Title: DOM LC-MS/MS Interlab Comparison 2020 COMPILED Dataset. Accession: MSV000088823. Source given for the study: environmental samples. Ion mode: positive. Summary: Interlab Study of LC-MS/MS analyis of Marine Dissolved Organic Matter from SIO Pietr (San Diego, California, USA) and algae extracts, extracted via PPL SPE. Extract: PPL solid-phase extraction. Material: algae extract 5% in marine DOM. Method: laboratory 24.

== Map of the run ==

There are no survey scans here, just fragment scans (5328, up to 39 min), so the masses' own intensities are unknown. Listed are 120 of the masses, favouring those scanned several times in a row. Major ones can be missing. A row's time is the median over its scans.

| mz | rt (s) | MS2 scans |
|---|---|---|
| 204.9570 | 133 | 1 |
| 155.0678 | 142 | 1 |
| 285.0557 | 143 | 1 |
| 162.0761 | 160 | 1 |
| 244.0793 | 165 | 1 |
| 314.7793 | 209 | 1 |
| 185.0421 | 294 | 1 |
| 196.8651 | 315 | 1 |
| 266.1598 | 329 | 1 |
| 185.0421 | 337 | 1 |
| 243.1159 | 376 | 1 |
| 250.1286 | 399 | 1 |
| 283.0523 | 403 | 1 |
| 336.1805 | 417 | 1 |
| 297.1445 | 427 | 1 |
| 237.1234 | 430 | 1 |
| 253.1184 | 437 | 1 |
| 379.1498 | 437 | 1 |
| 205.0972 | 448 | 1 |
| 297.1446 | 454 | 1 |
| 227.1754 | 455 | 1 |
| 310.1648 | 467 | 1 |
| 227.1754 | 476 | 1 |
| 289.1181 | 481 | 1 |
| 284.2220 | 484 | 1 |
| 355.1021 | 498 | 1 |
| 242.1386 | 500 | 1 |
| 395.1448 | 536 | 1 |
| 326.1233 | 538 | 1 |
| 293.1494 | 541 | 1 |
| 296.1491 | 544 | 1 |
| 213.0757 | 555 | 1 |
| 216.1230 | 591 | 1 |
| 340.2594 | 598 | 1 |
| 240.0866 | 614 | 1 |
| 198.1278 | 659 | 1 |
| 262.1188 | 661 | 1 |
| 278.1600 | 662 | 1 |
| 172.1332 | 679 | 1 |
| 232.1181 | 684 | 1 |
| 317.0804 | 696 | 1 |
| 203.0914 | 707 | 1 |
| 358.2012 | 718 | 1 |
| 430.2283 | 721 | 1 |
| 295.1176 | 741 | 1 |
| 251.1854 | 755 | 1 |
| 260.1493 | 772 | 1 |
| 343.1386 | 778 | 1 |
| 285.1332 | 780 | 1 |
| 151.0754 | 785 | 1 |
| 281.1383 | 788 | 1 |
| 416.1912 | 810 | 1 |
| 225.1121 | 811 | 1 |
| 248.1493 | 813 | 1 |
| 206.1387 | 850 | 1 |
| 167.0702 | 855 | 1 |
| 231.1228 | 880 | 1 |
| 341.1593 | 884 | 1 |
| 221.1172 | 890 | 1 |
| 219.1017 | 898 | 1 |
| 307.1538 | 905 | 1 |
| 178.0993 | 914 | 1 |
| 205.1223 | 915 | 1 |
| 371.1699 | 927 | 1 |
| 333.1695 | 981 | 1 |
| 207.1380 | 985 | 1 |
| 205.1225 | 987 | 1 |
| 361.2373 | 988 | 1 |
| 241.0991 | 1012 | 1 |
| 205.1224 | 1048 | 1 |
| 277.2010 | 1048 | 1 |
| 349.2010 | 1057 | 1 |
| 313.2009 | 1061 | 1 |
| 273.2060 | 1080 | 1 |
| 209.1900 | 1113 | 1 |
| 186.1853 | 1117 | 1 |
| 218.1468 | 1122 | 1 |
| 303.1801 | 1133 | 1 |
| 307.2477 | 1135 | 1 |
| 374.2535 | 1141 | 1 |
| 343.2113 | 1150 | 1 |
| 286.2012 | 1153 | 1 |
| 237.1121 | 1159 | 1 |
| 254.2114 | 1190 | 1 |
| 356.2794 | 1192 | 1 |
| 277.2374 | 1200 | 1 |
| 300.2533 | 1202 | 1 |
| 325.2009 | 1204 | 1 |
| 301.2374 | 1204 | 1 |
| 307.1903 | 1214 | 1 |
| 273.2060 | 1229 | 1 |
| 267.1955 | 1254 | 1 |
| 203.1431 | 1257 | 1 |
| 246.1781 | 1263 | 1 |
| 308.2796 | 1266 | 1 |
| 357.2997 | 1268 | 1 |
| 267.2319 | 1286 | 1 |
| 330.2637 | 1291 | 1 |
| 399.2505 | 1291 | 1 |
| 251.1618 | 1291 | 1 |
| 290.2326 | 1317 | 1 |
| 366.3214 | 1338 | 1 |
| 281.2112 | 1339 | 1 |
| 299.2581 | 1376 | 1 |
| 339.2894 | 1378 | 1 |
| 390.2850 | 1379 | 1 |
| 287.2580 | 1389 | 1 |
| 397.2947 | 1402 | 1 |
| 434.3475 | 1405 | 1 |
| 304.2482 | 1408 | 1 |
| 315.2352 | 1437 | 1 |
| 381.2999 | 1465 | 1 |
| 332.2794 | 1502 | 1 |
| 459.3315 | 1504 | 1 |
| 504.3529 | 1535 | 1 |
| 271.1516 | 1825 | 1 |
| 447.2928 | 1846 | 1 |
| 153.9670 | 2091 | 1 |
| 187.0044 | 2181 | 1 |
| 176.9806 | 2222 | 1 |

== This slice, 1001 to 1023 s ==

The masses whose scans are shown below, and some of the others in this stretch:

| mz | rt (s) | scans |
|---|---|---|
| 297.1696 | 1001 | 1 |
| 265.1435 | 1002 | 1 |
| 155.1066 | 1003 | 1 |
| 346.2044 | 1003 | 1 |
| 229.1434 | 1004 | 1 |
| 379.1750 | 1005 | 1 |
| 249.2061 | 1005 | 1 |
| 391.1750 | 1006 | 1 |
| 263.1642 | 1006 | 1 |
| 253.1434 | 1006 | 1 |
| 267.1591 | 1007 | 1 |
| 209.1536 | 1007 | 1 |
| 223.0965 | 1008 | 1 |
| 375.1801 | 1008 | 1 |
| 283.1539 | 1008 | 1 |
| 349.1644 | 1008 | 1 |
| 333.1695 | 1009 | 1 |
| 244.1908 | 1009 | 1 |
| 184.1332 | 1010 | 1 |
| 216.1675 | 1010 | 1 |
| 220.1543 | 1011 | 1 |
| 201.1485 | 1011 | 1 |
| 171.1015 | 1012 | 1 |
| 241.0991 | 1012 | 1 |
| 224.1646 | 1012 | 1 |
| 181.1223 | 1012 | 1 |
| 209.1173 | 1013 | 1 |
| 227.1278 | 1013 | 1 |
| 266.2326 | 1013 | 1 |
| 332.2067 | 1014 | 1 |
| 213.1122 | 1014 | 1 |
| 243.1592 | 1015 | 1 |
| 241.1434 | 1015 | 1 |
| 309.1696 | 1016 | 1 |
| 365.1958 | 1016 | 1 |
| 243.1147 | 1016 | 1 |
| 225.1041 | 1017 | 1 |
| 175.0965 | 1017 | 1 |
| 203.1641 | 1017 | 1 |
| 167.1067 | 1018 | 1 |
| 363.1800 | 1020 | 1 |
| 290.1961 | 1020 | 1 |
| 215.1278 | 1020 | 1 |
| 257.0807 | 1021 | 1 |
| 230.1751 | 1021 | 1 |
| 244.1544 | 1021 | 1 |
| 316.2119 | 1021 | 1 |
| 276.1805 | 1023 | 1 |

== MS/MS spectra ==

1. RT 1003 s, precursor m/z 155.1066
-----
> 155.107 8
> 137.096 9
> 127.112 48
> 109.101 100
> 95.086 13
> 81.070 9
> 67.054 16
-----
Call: The ion is C9H15O2+. (p = 1.00).
Peak formulas, by exact mass: m/z 67.054 C5H7+ loss of C4H8O2 | m/z 81.070 C6H9+ loss of C3H6O2 | m/z 95.086 C7H11+ loss of C2H4O2 | m/z 109.101 C8H13+ loss of CH2O2 | m/z 127.112 C8H15O+ loss of CO | m/z 137.096 C9H13O+ loss of H2O | m/z 155.107 C9H15O2+ (precursor)

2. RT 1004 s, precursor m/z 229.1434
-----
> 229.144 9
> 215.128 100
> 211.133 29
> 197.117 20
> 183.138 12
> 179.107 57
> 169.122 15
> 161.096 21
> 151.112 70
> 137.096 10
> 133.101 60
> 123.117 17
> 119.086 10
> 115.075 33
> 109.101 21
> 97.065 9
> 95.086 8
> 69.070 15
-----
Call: The ion is C12H21O4+. (p = 1.00).
Peak formulas, by exact mass: m/z 69.070 C5H9+ loss of C7H12O4 | m/z 95.086 C7H11+ loss of C5H10O4 | m/z 97.065 C6H9O+ loss of C6H12O3 | m/z 109.101 C8H13+ loss of C4H8O4 | m/z 115.075 C6H11O2+ loss of C6H10O2 | m/z 119.086 C9H11+ | m/z 123.117 C9H15+ loss of C3H6O4 | m/z 133.101 C10H13+ | m/z 137.096 C9H13O+ loss of C3H8O3 | m/z 151.112 C10H15O+ loss of C2H6O3 | m/z 161.096 C11H13O+ | m/z 169.122 C10H17O2+ loss of C2H4O2 | m/z 179.107 C11H15O2+ | m/z 183.138 C11H19O2+ loss of CH2O2 | m/z 197.117 C11H17O3+ loss of CH4O | m/z 211.133 C12H19O3+ loss of H2O | m/z 215.128 C11H19O4+ loss of CH2 | m/z 229.144 C12H21O4+ (precursor)

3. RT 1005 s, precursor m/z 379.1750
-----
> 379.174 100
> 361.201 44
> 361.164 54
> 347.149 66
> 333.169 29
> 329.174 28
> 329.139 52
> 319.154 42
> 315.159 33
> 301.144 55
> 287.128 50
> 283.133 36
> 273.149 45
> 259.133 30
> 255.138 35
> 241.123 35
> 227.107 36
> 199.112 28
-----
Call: Ion C20H27O7+, likely [M+H]+ of C20H26O7; structure open. (p = 0.86).
Peak formulas, by exact mass: m/z 199.112 C14H15O+ loss of C6H12O6 | m/z 227.107 C15H15O2+ loss of C5H12O5 | m/z 241.123 C16H17O2+ loss of C4H10O5 | m/z 255.138 C17H19O2+ loss of C3H8O5 | m/z 259.133 C16H19O3+ loss of C4H8O4 | m/z 273.149 C17H21O3+ loss of C3H6O4 | m/z 283.133 C18H19O3+ | m/z 287.128 C17H19O4+ loss of C3H8O3 | m/z 301.144 C18H21O4+ loss of C2H6O3 | m/z 315.159 C19H23O4+ loss of CH2O2 + H2O | m/z 319.154 C18H23O5+ loss of C2H4O2 | m/z 329.139 C19H21O5+ | m/z 333.169 C19H25O5+ loss of CH2O2 | m/z 347.149 C19H23O6+ loss of CH4O | m/z 361.164 C20H25O6+ loss of H2O | m/z 379.174 C20H27O7+ (precursor)

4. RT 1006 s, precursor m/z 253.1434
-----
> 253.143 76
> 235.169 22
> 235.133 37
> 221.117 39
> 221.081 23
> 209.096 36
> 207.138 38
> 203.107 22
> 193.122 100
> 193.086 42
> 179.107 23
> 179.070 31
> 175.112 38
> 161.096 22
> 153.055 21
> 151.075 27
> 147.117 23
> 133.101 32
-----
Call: Ion C14H21O4+, likely [M+H]+ of C14H20O4; structure open. (p = 0.85).
Peak formulas, by exact mass: m/z 133.101 C10H13+ loss of C4H8O4 | m/z 147.117 C11H15+ loss of C3H6O4 | m/z 151.075 C9H11O2+ loss of C5H10O2 | m/z 153.055 C8H9O3+ loss of C6H12O | m/z 161.096 C11H13O+ loss of C3H8O3 | m/z 175.112 C12H15O+ loss of C2H6O3 | m/z 179.070 C10H11O3+ loss of C4H10O | m/z 179.107 C11H15O2+ loss of C3H6O2 | m/z 193.086 C11H13O3+ loss of C3H8O | m/z 193.122 C12H17O2+ loss of C2H4O2 | m/z 203.107 C13H15O2+ | m/z 207.138 C13H19O2+ loss of CH2O2 | m/z 221.117 C13H17O3+ loss of CH4O | m/z 235.133 C14H19O3+ loss of H2O | m/z 253.143 C14H21O4+ (precursor)

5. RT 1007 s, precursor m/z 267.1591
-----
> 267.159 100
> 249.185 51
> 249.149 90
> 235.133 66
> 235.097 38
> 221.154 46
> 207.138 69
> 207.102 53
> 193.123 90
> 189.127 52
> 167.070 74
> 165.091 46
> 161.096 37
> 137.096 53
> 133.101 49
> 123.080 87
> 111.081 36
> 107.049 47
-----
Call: The ion is C15H23O4+. (p = 0.99).
Peak formulas, by exact mass: m/z 107.049 C7H7O+ loss of C8H16O3 | m/z 111.081 C7H11O+ loss of C8H12O3 | m/z 123.080 C8H11O+ loss of C7H12O3 | m/z 133.101 C10H13+ loss of C5H10O4 | m/z 137.096 C9H13O+ loss of C6H10O3 | m/z 161.096 C11H13O+ loss of C4H10O3 | m/z 165.091 C10H13O2+ loss of C5H10O2 | m/z 167.070 C9H11O3+ loss of C6H12O | m/z 189.127 C13H17O+ loss of C2H6O3 | m/z 193.123 C12H17O2+ loss of C3H6O2 | m/z 207.102 C12H15O3+ loss of C3H8O | m/z 207.138 C13H19O2+ loss of C2H4O2 | m/z 221.154 C14H21O2+ loss of CH2O2 | m/z 235.133 C14H19O3+ loss of CH4O | m/z 249.149 C15H21O3+ loss of H2O | m/z 267.159 C15H23O4+ (precursor)

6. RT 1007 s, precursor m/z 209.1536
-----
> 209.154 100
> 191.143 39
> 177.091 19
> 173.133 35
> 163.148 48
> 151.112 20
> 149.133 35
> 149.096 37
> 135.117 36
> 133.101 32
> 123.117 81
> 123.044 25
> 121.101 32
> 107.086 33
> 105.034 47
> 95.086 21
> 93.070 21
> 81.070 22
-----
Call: The ion is C13H21O2+. (p = 1.00).
Peak formulas, by exact mass: m/z 81.070 C6H9+ loss of C7H12O2 | m/z 93.070 C7H9+ loss of C6H12O2 | m/z 95.086 C7H11+ loss of C6H10O2 | m/z 105.034 C7H5O+ | m/z 107.086 C8H11+ loss of C5H10O2 | m/z 121.101 C9H13+ loss of C4H8O2 | m/z 123.044 C7H7O2+ loss of C6H14 | m/z 123.117 C9H15+ loss of C4H6O2 | m/z 133.101 C10H13+ loss of C3H8O2 | m/z 135.117 C10H15+ loss of C3H6O2 | m/z 149.096 C10H13O+ loss of C3H8O | m/z 149.133 C11H17+ loss of C2H4O2 | m/z 151.112 C10H15O+ loss of C3H6O | m/z 163.148 C12H19+ loss of CH2O2 | m/z 173.133 C13H17+ loss of 2 H2O | m/z 191.143 C13H19O+ loss of H2O | m/z 209.154 C13H21O2+ (precursor)

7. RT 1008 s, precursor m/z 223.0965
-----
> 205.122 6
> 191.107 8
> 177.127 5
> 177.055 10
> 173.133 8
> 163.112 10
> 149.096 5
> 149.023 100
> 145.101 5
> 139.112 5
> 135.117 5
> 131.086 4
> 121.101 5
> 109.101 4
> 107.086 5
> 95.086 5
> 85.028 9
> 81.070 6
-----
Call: The ion is C12H15O4+. (p = 1.00).
Peak formulas, by exact mass: m/z 81.070 C6H9+ loss of C6H6O4 | m/z 85.028 C4H5O2+ loss of C8H10O2 | m/z 95.086 C7H11+ loss of C5H4O4 | m/z 107.086 C8H11+ loss of C4H4O4 | m/z 109.101 C8H13+ loss of C4H2O4 | m/z 121.101 C9H13+ loss of C3H2O4 | m/z 131.086 C10H11+ loss of C2H4O4 | m/z 135.117 C10H15+ loss of C2O4 | m/z 139.112 C9H15O+ loss of C3O3 | m/z 145.101 C11H13+ loss of CH2O4 | m/z 149.023 C8H5O3+ loss of C4H10O | m/z 149.096 C10H13O+ loss of C2H2O3 | m/z 177.055 C10H9O3+ loss of C2H6O

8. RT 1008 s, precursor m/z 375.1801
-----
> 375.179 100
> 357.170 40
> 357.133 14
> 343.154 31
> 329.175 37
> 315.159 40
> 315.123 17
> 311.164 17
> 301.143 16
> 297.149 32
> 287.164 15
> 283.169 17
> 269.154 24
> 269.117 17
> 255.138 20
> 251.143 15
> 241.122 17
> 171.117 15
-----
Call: The ion is C21H27O6+. (p = 1.00).
Peak formulas, by exact mass: m/z 171.117 C13H15+ | m/z 241.122 C16H17O2+ loss of C5H10O4 | m/z 251.143 C18H19O+ loss of C3H8O5 | m/z 255.138 C17H19O2+ loss of C4H8O4 | m/z 269.117 C17H17O3+ loss of C4H10O3 | m/z 269.154 C18H21O2+ loss of C3H6O4 | m/z 283.169 C19H23O2+ loss of C2H4O4 | m/z 287.164 C18H23O3+ loss of C3H4O3 | m/z 297.149 C19H21O3+ loss of C2H6O3 | m/z 301.143 C18H21O4+ loss of C3H6O2 | m/z 311.164 C20H23O3+ loss of CH2O2 + H2O | m/z 315.123 C18H19O5+ loss of C3H8O | m/z 315.159 C19H23O4+ loss of C2H4O2 | m/z 329.175 C20H25O4+ loss of CH2O2 | m/z 343.154 C20H23O5+ loss of CH4O | m/z 357.170 C21H25O5+ loss of H2O | m/z 375.179 C21H27O6+ (precursor)

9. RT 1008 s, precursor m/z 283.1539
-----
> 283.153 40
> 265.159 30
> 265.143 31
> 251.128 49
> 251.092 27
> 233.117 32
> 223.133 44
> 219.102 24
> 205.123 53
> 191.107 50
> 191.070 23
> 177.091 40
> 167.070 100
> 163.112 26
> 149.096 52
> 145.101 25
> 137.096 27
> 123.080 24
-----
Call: Ion C15H23O5+, likely [M+H]+ of C15H22O5; structure open. (p = 0.92).
Peak formulas, by exact mass: m/z 123.080 C8H11O+ loss of C7H12O4 | m/z 137.096 C9H13O+ loss of C6H10O4 | m/z 145.101 C11H13+ loss of C4H10O5 | m/z 149.096 C10H13O+ loss of C5H10O4 | m/z 163.112 C11H15O+ loss of C4H8O4 | m/z 167.070 C9H11O3+ loss of C6H12O2 | m/z 177.091 C11H13O2+ loss of C4H10O3 | m/z 191.107 C12H15O2+ loss of C3H8O3 | m/z 205.123 C13H17O2+ loss of C2H6O3 | m/z 219.102 C13H15O3+ | m/z 223.133 C13H19O3+ loss of C2H4O2 | m/z 233.117 C14H17O3+ | m/z 251.128 C14H19O4+ loss of CH4O | m/z 265.143 C15H21O4+ loss of H2O | m/z 283.153 C15H23O5+ (precursor)

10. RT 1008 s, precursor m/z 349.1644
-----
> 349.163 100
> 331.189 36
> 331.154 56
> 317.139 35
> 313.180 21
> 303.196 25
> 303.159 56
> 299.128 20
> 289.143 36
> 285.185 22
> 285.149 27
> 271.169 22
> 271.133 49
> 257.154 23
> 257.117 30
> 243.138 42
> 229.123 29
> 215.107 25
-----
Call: The ion is C19H25O6+. (p = 1.00).
Peak formulas, by exact mass: m/z 215.107 C14H15O2+ loss of C5H10O4 | m/z 229.123 C15H17O2+ loss of C4H8O4 | m/z 243.138 C16H19O2+ loss of C3H6O4 | m/z 257.117 C16H17O3+ loss of C3H8O3 | m/z 257.154 C17H21O2+ loss of C2H4O4 | m/z 271.133 C17H19O3+ loss of C2H6O3 | m/z 271.169 C18H23O2+ loss of CH2O4 | m/z 285.149 C18H21O3+ loss of CH2O2 + H2O | m/z 289.143 C17H21O4+ loss of C2H4O2 | m/z 299.128 C18H19O4+ | m/z 303.159 C18H23O4+ loss of CH2O2 | m/z 317.139 C18H21O5+ loss of CH4O | m/z 331.154 C19H23O5+ loss of H2O | m/z 349.163 C19H25O6+ (precursor)

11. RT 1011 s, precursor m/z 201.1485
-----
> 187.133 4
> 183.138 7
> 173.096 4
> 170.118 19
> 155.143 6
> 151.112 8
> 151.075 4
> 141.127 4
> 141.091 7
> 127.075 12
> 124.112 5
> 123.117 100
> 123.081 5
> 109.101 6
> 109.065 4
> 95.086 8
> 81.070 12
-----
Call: The ion is C11H21O3+. (p = 1.00).
Peak formulas, by exact mass: m/z 81.070 C6H9+ loss of C5H12O3 | m/z 95.086 C7H11+ loss of C4H10O3 | m/z 109.065 C7H9O+ | m/z 109.101 C8H13+ loss of C3H8O3 | m/z 123.081 C8H11O+ | m/z 123.117 C9H15+ loss of C2H6O3 | m/z 127.075 C7H11O2+ loss of C4H10O | m/z 141.091 C8H13O2+ loss of C3H8O | m/z 141.127 C9H17O+ loss of C2H4O2 | m/z 151.112 C10H15O+ | m/z 155.143 C10H19O+ loss of CH2O2 | m/z 183.138 C11H19O2+ loss of H2O | m/z 187.133 C10H19O3+ loss of CH2

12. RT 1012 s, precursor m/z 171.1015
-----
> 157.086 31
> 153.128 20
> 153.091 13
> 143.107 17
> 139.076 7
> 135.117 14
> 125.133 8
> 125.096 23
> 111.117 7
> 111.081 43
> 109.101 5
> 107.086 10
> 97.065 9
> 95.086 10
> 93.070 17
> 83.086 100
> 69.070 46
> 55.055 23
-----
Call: The ion is C9H15O3+. (p = 1.00).
Peak formulas, by exact mass: m/z 55.055 C4H7+ loss of C5H8O3 | m/z 69.070 C5H9+ loss of C4H6O3 | m/z 83.086 C6H11+ loss of C3H4O3 | m/z 93.070 C7H9+ loss of C2H6O3 | m/z 95.086 C7H11+ loss of C2H4O3 | m/z 97.065 C6H9O+ loss of C3H6O2 | m/z 107.086 C8H11+ loss of CH2O2 + H2O | m/z 109.101 C8H13+ loss of CH2O3 | m/z 111.081 C7H11O+ loss of C2H4O2 | m/z 125.096 C8H13O+ loss of CH2O2 | m/z 139.076 C8H11O2+ loss of CH4O | m/z 143.107 C8H15O2+ loss of CO | m/z 153.091 C9H13O2+ loss of H2O | m/z 157.086 C8H13O3+ loss of CH2

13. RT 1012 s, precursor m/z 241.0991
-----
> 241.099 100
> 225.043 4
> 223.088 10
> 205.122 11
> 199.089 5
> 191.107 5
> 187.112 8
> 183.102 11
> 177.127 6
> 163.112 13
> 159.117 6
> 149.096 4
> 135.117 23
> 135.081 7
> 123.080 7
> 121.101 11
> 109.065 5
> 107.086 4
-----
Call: The ion is C13H18ClO2+. (p = 0.99).
Peak formulas, by exact mass: m/z 107.086 C8H11+ loss of C5H7ClO2 | m/z 109.065 C7H9O+ loss of C6H9ClO | m/z 121.101 C9H13+ loss of C4H5ClO2 | m/z 123.080 C8H11O+ loss of C5H7ClO | m/z 135.081 C9H11O+ loss of C4H7ClO | m/z 135.117 C10H15+ loss of C3H3ClO2 | m/z 149.096 C10H13O+ loss of C3H5ClO | m/z 159.117 C12H15+ loss of CH3ClO2 | m/z 163.112 C11H15O+ loss of C2H3ClO | m/z 177.127 C12H17O+ loss of CHClO | m/z 187.112 C13H15O+ | m/z 191.107 C12H15O2+ loss of CH3Cl | m/z 199.089 C11H16ClO+ loss of C2H2O | m/z 205.122 C13H17O2+ loss of HCl | m/z 223.088 C13H16ClO+ loss of H2O | m/z 241.099 C13H18ClO2+ (precursor)

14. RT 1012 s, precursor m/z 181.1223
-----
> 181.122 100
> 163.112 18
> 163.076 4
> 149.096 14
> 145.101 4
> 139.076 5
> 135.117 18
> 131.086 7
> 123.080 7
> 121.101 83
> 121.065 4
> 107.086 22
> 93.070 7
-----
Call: The ion is C11H17O2+. (p = 1.00).
Peak formulas, by exact mass: m/z 93.070 C7H9+ loss of C4H8O2 | m/z 107.086 C8H11+ loss of C3H6O2 | m/z 121.065 C8H9O+ loss of C3H8O | m/z 121.101 C9H13+ loss of C2H4O2 | m/z 123.080 C8H11O+ loss of C3H6O | m/z 131.086 C10H11+ | m/z 135.117 C10H15+ loss of CH2O2 | m/z 139.076 C8H11O2+ loss of C3H6 | m/z 145.101 C11H13+ loss of 2 H2O | m/z 149.096 C10H13O+ loss of CH4O | m/z 163.112 C11H15O+ loss of H2O | m/z 181.122 C11H17O2+ (precursor)

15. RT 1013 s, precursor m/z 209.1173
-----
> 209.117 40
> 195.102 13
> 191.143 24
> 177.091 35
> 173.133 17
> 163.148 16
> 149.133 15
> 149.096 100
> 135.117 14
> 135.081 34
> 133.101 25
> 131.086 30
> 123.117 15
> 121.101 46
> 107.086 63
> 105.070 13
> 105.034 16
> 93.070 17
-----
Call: The ion is C12H17O3+. (p = 1.00).
Peak formulas, by exact mass: m/z 93.070 C7H9+ loss of C5H8O3 | m/z 105.034 C7H5O+ loss of C5H12O2 | m/z 105.070 C8H9+ loss of C4H8O3 | m/z 107.086 C8H11+ loss of C4H6O3 | m/z 121.101 C9H13+ loss of C3H4O3 | m/z 123.117 C9H15+ loss of C3H2O3 | m/z 131.086 C10H11+ loss of C2H6O3 | m/z 133.101 C10H13+ loss of C2H4O3 | m/z 135.081 C9H11O+ loss of C3H6O2 | m/z 135.117 C10H15+ loss of C2H2O3 | m/z 149.096 C10H13O+ loss of C2H4O2 | m/z 177.091 C11H13O2+ loss of CH4O | m/z 195.102 C11H15O3+ loss of CH2 | m/z 209.117 C12H17O3+ (precursor)

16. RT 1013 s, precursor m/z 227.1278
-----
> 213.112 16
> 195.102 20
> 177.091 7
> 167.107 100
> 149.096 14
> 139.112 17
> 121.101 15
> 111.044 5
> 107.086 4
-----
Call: The ion is C12H19O4+. (p = 1.00).
Peak formulas, by exact mass: m/z 107.086 C8H11+ loss of C4H8O4 | m/z 111.044 C6H7O2+ loss of C6H12O2 | m/z 121.101 C9H13+ loss of C3H6O4 | m/z 139.112 C9H15O+ loss of C3H4O3 | m/z 149.096 C10H13O+ loss of C2H6O3 | m/z 167.107 C10H15O2+ loss of C2H4O2 | m/z 177.091 C11H13O2+ | m/z 195.102 C11H15O3+ loss of CH4O | m/z 213.112 C11H17O4+ loss of CH2

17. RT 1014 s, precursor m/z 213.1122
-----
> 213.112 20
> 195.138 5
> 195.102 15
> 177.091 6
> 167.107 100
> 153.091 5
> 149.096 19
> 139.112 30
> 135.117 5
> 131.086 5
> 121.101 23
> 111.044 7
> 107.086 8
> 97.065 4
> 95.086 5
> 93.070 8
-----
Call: The ion is C11H17O4+. (p = 1.00).
Peak formulas, by exact mass: m/z 93.070 C7H9+ loss of C4H8O4 | m/z 95.086 C7H11+ loss of C4H6O4 | m/z 97.065 C6H9O+ loss of C5H8O3 | m/z 107.086 C8H11+ loss of C3H6O4 | m/z 111.044 C6H7O2+ loss of C5H10O2 | m/z 121.101 C9H13+ loss of C2H4O4 | m/z 131.086 C10H11+ | m/z 135.117 C10H15+ loss of CH2O4 | m/z 139.112 C9H15O+ loss of C2H2O3 | m/z 149.096 C10H13O+ loss of CH2O2 + H2O | m/z 153.091 C9H13O2+ loss of C2H4O2 | m/z 167.107 C10H15O2+ loss of CH2O2 | m/z 177.091 C11H13O2+ loss of 2 H2O | m/z 195.102 C11H15O3+ loss of H2O | m/z 213.112 C11H17O4+ (precursor)

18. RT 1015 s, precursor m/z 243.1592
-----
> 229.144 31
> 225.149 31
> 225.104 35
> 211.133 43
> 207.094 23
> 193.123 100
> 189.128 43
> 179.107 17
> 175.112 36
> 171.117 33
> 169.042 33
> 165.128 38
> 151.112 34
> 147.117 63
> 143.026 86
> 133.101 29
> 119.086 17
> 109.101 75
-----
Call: Ion C13H23O4+, likely [M+H]+ of C13H22O4; structure open. (p = 0.92).
Peak formulas, by exact mass: m/z 109.101 C8H13+ loss of C5H10O4 | m/z 119.086 C9H11+ | m/z 133.101 C10H13+ | m/z 147.117 C11H15+ | m/z 151.112 C10H15O+ loss of C3H8O3 | m/z 165.128 C11H17O+ loss of C2H6O3 | m/z 171.117 C13H15+ | m/z 175.112 C12H15O+ | m/z 179.107 C11H15O2+ | m/z 189.128 C13H17O+ loss of 3 H2O | m/z 193.123 C12H17O2+ | m/z 211.133 C12H19O3+ loss of CH4O | m/z 225.149 C13H21O3+ loss of H2O | m/z 229.144 C12H21O4+ loss of CH2

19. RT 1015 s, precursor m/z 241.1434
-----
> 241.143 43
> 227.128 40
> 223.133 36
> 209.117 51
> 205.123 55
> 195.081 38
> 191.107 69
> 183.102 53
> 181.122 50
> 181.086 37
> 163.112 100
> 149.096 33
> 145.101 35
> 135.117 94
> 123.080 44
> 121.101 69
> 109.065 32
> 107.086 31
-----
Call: Ion C13H21O4+, likely [M+H]+ of C13H20O4; structure open. (p = 0.88).
Peak formulas, by exact mass: m/z 107.086 C8H11+ loss of C5H10O4 | m/z 109.065 C7H9O+ loss of C6H12O3 | m/z 121.101 C9H13+ loss of C4H8O4 | m/z 123.080 C8H11O+ loss of C5H10O3 | m/z 135.117 C10H15+ loss of C3H6O4 | m/z 145.101 C11H13+ | m/z 149.096 C10H13O+ loss of C3H8O3 | m/z 163.112 C11H15O+ loss of C2H6O3 | m/z 181.086 C10H13O3+ loss of C3H8O | m/z 181.122 C11H17O2+ loss of C2H4O2 | m/z 183.102 C10H15O3+ loss of C3H6O | m/z 191.107 C12H15O2+ | m/z 205.123 C13H17O2+ loss of 2 H2O | m/z 209.117 C12H17O3+ loss of CH4O | m/z 223.133 C13H19O3+ loss of H2O | m/z 227.128 C12H19O4+ loss of CH2 | m/z 241.143 C13H21O4+ (precursor)

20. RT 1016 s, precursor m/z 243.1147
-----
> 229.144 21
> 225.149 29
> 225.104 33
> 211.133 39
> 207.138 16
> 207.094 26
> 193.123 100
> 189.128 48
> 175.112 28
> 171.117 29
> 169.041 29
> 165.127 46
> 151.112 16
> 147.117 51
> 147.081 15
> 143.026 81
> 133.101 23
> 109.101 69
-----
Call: The ion is C13H20ClO2+. (p = 0.91).
Peak formulas, by exact mass: m/z 109.101 C8H13+ loss of C5H7ClO2 | m/z 133.101 C10H13+ loss of C3H7ClO2 | m/z 143.026 C7H8ClO+ loss of C6H12O | m/z 147.081 C10H11O+ | m/z 147.117 C11H15+ loss of C2H5ClO2 | m/z 151.112 C10H15O+ loss of C3H5ClO | m/z 165.127 C11H17O+ loss of C2H3ClO | m/z 169.041 C9H10ClO+ loss of C4H10O | m/z 171.117 C13H15+ | m/z 175.112 C12H15O+ | m/z 189.128 C13H17O+ | m/z 193.123 C12H17O2+ loss of CH3Cl | m/z 207.094 C13H16Cl+ loss of 2 H2O | m/z 207.138 C13H19O2+ loss of HCl | m/z 225.104 C13H18ClO+ loss of H2O

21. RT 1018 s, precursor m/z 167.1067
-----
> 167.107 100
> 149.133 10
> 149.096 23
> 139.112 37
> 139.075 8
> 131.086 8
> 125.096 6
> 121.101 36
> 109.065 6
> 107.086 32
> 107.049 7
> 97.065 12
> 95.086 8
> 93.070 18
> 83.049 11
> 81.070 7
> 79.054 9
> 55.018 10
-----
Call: The ion is C10H15O2+. (p = 1.00).
Peak formulas, by exact mass: m/z 55.018 C3H3O+ loss of C7H12O | m/z 79.054 C6H7+ loss of C4H8O2 | m/z 81.070 C6H9+ loss of C4H6O2 | m/z 83.049 C5H7O+ loss of C5H8O | m/z 93.070 C7H9+ loss of C3H6O2 | m/z 95.086 C7H11+ loss of C3H4O2 | m/z 97.065 C6H9O+ loss of C4H6O | m/z 107.049 C7H7O+ loss of C3H8O | m/z 107.086 C8H11+ loss of C2H4O2 | m/z 109.065 C7H9O+ loss of C3H6O | m/z 121.101 C9H13+ loss of CH2O2 | m/z 125.096 C8H13O+ loss of C2H2O | m/z 131.086 C10H11+ loss of 2 H2O | m/z 139.075 C8H11O2+ loss of C2H4 | m/z 139.112 C9H15O+ loss of CO | m/z 149.096 C10H13O+ loss of H2O | m/z 167.107 C10H15O2+ (precursor)

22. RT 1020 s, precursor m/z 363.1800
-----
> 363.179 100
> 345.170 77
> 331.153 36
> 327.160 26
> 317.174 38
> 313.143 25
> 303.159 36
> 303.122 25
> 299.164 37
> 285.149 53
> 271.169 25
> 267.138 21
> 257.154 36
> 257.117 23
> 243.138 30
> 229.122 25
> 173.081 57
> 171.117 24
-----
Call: Ion C20H27O6+, likely [M+H]+ of C20H26O6; structure open. (p = 0.83).
Peak formulas, by exact mass: m/z 171.117 C13H15+ loss of C7H12O6 | m/z 173.081 C8H13O4+ loss of C12H14O2 | m/z 229.122 C15H17O2+ loss of C5H10O4 | m/z 243.138 C16H19O2+ loss of C4H8O4 | m/z 257.117 C16H17O3+ loss of C4H10O3 | m/z 257.154 C17H21O2+ loss of C3H6O4 | m/z 267.138 C18H19O2+ | m/z 271.169 C18H23O2+ loss of C2H4O4 | m/z 285.149 C18H21O3+ loss of C2H6O3 | m/z 299.164 C19H23O3+ loss of CH2O2 + H2O | m/z 303.122 C17H19O5+ loss of C3H8O | m/z 303.159 C18H23O4+ loss of C2H4O2 | m/z 313.143 C19H21O4+ | m/z 317.174 C19H25O4+ loss of CH2O2 | m/z 327.160 C20H23O4+ loss of 2 H2O | m/z 331.153 C19H23O5+ loss of CH4O | m/z 345.170 C20H25O5+ loss of H2O | m/z 363.179 C20H27O6+ (precursor)

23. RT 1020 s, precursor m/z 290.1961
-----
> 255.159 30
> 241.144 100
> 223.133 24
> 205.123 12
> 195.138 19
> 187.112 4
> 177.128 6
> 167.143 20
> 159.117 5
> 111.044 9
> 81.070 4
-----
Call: Ion C14H28NO5+, likely [M+NH4]+ of C14H24O5; structure open. (p = 0.98).
Peak formulas, by exact mass: m/z 81.070 C6H9+ | m/z 111.044 C6H7O2+ | m/z 159.117 C12H15+ | m/z 167.143 C11H19O+ loss of C3H9NO4 | m/z 177.128 C12H17O+ | m/z 187.112 C13H15O+ | m/z 195.138 C12H19O2+ | m/z 205.123 C13H17O2+ | m/z 223.133 C13H19O3+ | m/z 241.144 C13H21O4+ | m/z 255.159 C14H23O4+ loss of H2O + NH3

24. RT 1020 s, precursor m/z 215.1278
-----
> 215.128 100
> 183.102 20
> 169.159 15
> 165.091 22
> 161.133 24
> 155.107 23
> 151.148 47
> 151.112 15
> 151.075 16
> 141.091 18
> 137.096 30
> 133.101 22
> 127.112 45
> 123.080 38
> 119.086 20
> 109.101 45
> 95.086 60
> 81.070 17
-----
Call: The ion is C11H19O4+. (p = 1.00).
Peak formulas, by exact mass: m/z 81.070 C6H9+ loss of C5H10O4 | m/z 95.086 C7H11+ loss of C4H8O4 | m/z 109.101 C8H13+ loss of C3H6O4 | m/z 119.086 C9H11+ | m/z 123.080 C8H11O+ loss of C3H8O3 | m/z 127.112 C8H15O+ loss of C3H4O3 | m/z 133.101 C10H13+ | m/z 137.096 C9H13O+ loss of C2H6O3 | m/z 141.091 C8H13O2+ loss of C3H6O2 | m/z 151.075 C9H11O2+ | m/z 151.112 C10H15O+ loss of CH2O2 + H2O | m/z 155.107 C9H15O2+ loss of C2H4O2 | m/z 165.091 C10H13O2+ | m/z 183.102 C10H15O3+ loss of CH4O | m/z 215.128 C11H19O4+ (precursor)

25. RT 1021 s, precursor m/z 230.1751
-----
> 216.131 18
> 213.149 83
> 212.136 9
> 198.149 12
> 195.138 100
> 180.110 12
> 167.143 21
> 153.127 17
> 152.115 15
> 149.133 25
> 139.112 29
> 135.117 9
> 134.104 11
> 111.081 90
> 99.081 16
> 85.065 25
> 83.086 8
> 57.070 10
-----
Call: Ion C12H24NO3+, likely [M+NH4]+ of C12H20O3; structure open. (p = 0.99).
Peak formulas, by exact mass: m/z 57.070 C4H9+ loss of C8H15NO3 | m/z 83.086 C6H11+ loss of C6H13NO3 | m/z 85.065 C5H9O+ loss of C7H15NO2 | m/z 99.081 C6H11O+ loss of C6H13NO2 | m/z 111.081 C7H11O+ loss of C5H13NO2 | m/z 135.117 C10H15+ | m/z 139.112 C9H15O+ loss of C3H9NO2 | m/z 149.133 C11H17+ | m/z 153.127 C10H17O+ loss of C2H7NO2 | m/z 167.143 C11H19O+ loss of CH5NO2 | m/z 195.138 C12H19O2+ loss of H2O + NH3 | m/z 198.149 C11H20NO2+ loss of CH4O | m/z 213.149 C12H21O3+ loss of NH3

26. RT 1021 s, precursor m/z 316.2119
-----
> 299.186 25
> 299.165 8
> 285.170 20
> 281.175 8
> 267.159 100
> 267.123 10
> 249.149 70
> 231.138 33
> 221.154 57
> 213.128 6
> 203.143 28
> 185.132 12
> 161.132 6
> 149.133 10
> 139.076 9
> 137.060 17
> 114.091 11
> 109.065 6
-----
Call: The ion is C16H30NO5+. (p = 1.00).
Peak formulas, by exact mass: m/z 109.065 C7H9O+ | m/z 137.060 C8H9O2+ | m/z 139.076 C8H11O2+ loss of C8H19NO3 | m/z 149.133 C11H17+ loss of C5H13NO5 | m/z 161.132 C12H17+ | m/z 185.132 C14H17+ | m/z 203.143 C14H19O+ | m/z 213.128 C15H17O+ | m/z 221.154 C14H21O2+ | m/z 231.138 C15H19O2+ | m/z 249.149 C15H21O3+ | m/z 267.159 C15H23O4+ | m/z 281.175 C16H25O4+ loss of H2O + NH3 | m/z 285.170 C15H25O5+ loss of CH5N | m/z 299.186 C16H27O5+ loss of NH3

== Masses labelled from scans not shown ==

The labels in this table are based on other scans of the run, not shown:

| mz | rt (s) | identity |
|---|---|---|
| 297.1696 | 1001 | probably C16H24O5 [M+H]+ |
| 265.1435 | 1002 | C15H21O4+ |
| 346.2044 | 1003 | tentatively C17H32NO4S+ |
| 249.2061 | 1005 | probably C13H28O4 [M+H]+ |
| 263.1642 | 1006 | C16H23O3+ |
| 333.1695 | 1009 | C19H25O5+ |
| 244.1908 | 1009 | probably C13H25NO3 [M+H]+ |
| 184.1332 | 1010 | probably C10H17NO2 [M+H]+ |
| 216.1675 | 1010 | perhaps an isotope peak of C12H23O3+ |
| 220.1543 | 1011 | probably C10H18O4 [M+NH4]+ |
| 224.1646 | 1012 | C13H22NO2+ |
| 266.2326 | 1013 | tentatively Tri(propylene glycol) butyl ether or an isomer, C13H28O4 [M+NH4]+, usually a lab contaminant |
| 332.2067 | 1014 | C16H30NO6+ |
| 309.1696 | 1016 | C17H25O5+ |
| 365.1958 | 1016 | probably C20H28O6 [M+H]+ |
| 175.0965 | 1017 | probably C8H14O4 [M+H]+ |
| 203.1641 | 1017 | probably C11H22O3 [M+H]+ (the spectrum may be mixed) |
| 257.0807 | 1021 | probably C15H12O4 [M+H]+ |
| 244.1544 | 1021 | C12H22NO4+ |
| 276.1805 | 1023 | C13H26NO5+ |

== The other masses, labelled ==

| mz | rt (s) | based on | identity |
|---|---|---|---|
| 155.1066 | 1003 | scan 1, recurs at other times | C9H15O2+ (perhaps background, or a peak's tail) |
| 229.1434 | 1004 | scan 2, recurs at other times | C12H21O4+ (perhaps background, or a peak's tail) |
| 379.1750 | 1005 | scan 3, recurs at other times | probably C20H26O7 [M+H]+ (perhaps background, or a peak's tail) |
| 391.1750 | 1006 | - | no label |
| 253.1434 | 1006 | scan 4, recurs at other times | probably C14H20O4 [M+H]+ (perhaps background, or a peak's tail) |
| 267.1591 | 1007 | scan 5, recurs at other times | C15H23O4+ (perhaps background, or a peak's tail) |
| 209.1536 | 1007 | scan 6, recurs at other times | C13H21O2+ (perhaps background, or a peak's tail) |
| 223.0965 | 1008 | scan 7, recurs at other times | C12H15O4+ (perhaps background, or a peak's tail) |
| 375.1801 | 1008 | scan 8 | C21H27O6+ |
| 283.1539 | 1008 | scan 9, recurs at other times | probably C15H22O5 [M+H]+ (perhaps background, or a peak's tail) |
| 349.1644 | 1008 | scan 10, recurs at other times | C19H25O6+ (perhaps background, or a peak's tail) |
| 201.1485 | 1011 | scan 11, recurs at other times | C11H21O3+ (perhaps background, or a peak's tail) |
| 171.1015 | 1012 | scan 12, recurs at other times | C9H15O3+ (perhaps background, or a peak's tail) |
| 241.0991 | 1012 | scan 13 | C13H18ClO2+ |
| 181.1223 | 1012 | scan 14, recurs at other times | C11H17O2+ (perhaps background, or a peak's tail) |
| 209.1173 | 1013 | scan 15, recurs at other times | C12H17O3+ (perhaps background, or a peak's tail) |
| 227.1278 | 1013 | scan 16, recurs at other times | C12H19O4+ (perhaps background, or a peak's tail) |
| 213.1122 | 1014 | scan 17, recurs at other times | C11H17O4+ (perhaps background, or a peak's tail) |
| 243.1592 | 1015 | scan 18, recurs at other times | probably C13H22O4 [M+H]+ (perhaps background, or a peak's tail) |
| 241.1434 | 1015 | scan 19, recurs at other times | probably C13H20O4 [M+H]+ (perhaps background, or a peak's tail) |
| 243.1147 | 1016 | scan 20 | C13H20ClO2+ |
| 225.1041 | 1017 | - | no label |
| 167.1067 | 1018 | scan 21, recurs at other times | C10H15O2+ (perhaps background, or a peak's tail) |
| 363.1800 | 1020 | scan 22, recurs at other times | probably C20H26O6 [M+H]+ (perhaps background, or a peak's tail) |
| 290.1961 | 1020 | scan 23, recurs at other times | probably C14H24O5 [M+NH4]+ (perhaps background, or a peak's tail) |
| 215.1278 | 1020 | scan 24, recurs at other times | C11H19O4+ (perhaps background, or a peak's tail) |
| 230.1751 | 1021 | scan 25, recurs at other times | probably C12H20O3 [M+NH4]+ (perhaps background, or a peak's tail) |
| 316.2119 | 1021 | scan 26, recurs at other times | C16H30NO5+ (perhaps background, or a peak's tail) |